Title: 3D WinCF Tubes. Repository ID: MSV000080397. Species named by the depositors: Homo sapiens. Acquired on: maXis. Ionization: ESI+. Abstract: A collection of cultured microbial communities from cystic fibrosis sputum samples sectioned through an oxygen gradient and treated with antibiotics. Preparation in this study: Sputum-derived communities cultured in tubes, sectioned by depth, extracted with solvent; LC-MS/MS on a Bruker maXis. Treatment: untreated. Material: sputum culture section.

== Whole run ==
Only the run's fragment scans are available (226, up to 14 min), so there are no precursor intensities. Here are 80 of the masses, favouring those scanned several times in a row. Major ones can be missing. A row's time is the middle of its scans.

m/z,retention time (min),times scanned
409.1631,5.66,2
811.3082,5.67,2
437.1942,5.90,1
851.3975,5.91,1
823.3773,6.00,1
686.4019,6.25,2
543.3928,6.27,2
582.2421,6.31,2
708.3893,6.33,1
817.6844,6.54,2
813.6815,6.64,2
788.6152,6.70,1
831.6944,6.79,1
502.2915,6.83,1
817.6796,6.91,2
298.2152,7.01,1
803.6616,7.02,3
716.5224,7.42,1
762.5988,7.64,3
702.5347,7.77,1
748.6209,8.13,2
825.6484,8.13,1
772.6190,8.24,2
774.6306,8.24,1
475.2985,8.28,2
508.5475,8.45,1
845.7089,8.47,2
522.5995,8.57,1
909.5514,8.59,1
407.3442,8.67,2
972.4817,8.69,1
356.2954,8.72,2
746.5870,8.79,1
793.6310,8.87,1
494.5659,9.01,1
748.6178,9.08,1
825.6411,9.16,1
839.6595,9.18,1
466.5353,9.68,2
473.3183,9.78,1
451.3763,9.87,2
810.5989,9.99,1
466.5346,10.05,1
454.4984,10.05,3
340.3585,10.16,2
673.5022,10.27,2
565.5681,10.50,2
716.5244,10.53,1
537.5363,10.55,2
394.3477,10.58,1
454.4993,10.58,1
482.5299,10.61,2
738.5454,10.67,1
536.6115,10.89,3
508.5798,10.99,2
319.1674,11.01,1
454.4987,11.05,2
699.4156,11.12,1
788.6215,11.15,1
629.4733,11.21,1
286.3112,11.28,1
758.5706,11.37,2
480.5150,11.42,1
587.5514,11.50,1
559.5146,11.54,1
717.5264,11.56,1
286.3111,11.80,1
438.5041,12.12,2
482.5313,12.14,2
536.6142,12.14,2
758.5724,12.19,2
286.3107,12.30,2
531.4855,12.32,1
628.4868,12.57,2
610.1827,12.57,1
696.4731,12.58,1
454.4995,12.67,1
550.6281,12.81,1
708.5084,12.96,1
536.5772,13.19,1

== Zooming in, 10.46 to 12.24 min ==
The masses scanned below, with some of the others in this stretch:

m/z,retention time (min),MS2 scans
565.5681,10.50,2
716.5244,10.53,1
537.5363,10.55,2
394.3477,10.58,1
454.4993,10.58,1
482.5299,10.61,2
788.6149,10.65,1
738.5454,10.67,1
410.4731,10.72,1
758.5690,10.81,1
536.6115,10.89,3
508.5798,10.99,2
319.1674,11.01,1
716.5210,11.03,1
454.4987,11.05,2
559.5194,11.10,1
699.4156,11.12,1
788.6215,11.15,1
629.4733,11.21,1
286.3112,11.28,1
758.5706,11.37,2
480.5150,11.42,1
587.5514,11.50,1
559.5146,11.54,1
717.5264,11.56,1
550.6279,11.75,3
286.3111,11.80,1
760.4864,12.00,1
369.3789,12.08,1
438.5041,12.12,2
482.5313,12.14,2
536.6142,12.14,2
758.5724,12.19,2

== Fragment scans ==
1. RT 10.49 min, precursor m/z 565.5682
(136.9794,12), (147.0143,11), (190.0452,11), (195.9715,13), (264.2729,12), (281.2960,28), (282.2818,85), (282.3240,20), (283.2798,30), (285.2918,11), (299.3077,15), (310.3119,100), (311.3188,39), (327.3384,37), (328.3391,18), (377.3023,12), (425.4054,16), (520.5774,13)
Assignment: The ion is C36H73N2O2+. This scan alone may not settle the call.

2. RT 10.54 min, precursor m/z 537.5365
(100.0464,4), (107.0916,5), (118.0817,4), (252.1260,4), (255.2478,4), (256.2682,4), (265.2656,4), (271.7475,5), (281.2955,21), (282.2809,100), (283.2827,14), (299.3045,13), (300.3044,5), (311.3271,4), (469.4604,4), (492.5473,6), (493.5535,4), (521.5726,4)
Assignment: Ion formula probably C34H69N2O2+. This scan alone may not settle the call.

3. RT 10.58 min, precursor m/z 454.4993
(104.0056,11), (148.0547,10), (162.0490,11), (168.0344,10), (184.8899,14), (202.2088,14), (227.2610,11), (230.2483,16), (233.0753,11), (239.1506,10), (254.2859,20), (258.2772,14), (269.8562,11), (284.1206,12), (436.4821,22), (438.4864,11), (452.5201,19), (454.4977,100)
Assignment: Ion formula probably C30H64NO+.

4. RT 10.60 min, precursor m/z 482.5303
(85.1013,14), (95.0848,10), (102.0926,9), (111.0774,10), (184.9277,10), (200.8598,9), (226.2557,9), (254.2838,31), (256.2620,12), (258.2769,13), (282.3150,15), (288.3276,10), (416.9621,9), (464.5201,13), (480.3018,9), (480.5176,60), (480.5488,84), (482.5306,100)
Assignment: Losses from the precursor: H2O to 464.5201. Fragments with one fitting formula: 85.1013 C6H13+. No formula scored well. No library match.

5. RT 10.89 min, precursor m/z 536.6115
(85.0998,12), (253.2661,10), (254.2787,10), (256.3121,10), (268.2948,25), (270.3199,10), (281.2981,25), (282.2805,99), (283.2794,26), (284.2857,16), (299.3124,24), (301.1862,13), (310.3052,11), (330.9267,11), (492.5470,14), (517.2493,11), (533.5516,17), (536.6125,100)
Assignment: Fragments with one fitting formula: 85.0998 C6H13+. No formula scored well. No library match.

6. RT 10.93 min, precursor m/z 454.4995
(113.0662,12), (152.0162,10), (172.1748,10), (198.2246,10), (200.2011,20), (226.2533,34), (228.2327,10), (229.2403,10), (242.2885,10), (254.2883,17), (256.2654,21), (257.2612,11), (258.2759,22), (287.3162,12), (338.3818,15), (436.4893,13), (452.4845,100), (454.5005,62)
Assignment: Ion formula probably C30H64NO+. This scan alone may not settle the call.

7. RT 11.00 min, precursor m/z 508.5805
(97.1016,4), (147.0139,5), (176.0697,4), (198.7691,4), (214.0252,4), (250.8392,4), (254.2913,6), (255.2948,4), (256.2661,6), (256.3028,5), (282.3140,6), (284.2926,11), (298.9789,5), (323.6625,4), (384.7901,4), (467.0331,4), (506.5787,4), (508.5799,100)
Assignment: Ion formula probably C35H74N+. This scan alone may not settle the call.

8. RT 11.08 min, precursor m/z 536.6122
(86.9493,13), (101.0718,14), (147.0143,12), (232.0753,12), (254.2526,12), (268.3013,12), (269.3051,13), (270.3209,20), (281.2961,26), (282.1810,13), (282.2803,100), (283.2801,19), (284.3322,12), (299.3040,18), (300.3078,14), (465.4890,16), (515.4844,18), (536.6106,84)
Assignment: Ion formula probably C37H78N+. Much of the strong signal is not assigned to this ion.

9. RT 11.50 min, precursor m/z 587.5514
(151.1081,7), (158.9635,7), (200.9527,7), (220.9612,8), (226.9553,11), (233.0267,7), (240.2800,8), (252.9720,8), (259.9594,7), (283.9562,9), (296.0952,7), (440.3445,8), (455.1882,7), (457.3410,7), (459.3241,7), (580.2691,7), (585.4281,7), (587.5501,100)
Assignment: Ion formula probably C36H72N2NaO2+. Another ion of the same compound would help confirm this.

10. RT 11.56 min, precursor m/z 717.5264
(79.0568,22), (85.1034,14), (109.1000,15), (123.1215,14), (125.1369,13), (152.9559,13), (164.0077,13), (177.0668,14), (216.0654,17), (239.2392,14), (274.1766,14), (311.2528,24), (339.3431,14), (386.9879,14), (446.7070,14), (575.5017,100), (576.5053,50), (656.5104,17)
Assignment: Ion formula probably C39H75NO8P+. What was isolated is the M+1 isotope of that ion.

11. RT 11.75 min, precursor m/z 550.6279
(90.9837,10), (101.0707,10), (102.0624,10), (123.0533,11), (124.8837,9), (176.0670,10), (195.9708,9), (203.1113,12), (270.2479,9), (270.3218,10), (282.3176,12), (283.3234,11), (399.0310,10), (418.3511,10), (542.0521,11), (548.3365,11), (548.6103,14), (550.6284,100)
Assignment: Ion formula probably C38H80N+.

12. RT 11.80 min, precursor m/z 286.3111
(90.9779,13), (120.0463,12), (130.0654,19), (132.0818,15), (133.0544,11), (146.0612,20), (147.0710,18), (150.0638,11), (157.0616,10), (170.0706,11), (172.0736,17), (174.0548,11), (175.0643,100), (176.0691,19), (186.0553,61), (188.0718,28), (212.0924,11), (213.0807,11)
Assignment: No formula scored well. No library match.

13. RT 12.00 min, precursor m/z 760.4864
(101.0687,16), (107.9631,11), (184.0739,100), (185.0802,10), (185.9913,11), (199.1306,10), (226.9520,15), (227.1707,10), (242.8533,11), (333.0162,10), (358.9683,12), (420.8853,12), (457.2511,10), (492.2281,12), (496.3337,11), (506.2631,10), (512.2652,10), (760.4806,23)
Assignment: Precursor ion composition C43H71NO8P+; no structure assigned.
Peak formulas, by exact mass: 199.1306: C11H19O3+ | 457.2511: C27H38O4P+ | 506.2631: C27H41NO6P+ | 760.4806: C43H71NO8P+ (precursor)

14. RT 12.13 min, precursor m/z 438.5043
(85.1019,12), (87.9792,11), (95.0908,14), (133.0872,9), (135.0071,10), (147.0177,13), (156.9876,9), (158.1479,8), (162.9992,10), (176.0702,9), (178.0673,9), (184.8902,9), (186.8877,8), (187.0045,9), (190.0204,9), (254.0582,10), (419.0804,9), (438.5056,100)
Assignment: Ion formula probably C30H64N+. This scan alone may not settle the call.

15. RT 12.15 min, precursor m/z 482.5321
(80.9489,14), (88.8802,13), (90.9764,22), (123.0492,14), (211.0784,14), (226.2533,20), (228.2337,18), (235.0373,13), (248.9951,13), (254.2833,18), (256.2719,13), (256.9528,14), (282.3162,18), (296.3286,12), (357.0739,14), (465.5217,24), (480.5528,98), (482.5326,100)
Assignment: Ion formula probably C32H68NO+. This scan alone may not settle the call. Much of the strong signal is not assigned to this ion.

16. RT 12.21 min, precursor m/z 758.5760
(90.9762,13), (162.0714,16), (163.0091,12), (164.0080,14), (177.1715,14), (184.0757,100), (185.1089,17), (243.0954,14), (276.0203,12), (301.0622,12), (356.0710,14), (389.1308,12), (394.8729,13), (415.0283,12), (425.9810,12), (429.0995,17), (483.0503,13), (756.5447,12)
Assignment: Ion formula probably C42H81NO8P+. This scan alone may not settle the call.

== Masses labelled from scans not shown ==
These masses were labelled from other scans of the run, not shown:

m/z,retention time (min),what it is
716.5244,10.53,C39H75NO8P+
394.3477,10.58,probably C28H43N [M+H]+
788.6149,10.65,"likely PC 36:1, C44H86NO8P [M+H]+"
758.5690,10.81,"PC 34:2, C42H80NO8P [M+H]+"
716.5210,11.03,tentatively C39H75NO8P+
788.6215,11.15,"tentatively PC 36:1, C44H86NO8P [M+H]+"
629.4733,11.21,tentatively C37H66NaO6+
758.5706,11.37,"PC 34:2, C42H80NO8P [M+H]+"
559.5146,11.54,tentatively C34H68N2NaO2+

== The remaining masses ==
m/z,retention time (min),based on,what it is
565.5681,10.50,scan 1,probably C36H73N2O2+
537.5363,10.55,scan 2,tentatively C34H69N2O2+
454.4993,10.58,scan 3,tentatively C30H64NO+
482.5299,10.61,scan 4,unknown
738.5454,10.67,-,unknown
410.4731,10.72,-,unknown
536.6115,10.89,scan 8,tentatively C37H78N+ (the spectrum may be mixed)
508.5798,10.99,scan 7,tentatively C35H74N+
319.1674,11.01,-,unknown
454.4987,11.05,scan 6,tentatively C30H64NO+
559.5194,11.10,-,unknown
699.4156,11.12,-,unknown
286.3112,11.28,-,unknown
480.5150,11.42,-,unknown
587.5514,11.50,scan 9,tentatively C36H72N2NaO2+
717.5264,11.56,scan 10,perhaps an isotope peak of C39H75NO8P+
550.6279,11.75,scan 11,tentatively C38H80N+
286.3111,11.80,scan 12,unknown
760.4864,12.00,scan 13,C43H71NO8P+
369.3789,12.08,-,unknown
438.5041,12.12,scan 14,tentatively C30H64N+
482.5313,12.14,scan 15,tentatively C32H68NO+ (the spectrum may be mixed)
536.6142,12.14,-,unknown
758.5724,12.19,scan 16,tentatively C42H81NO8P+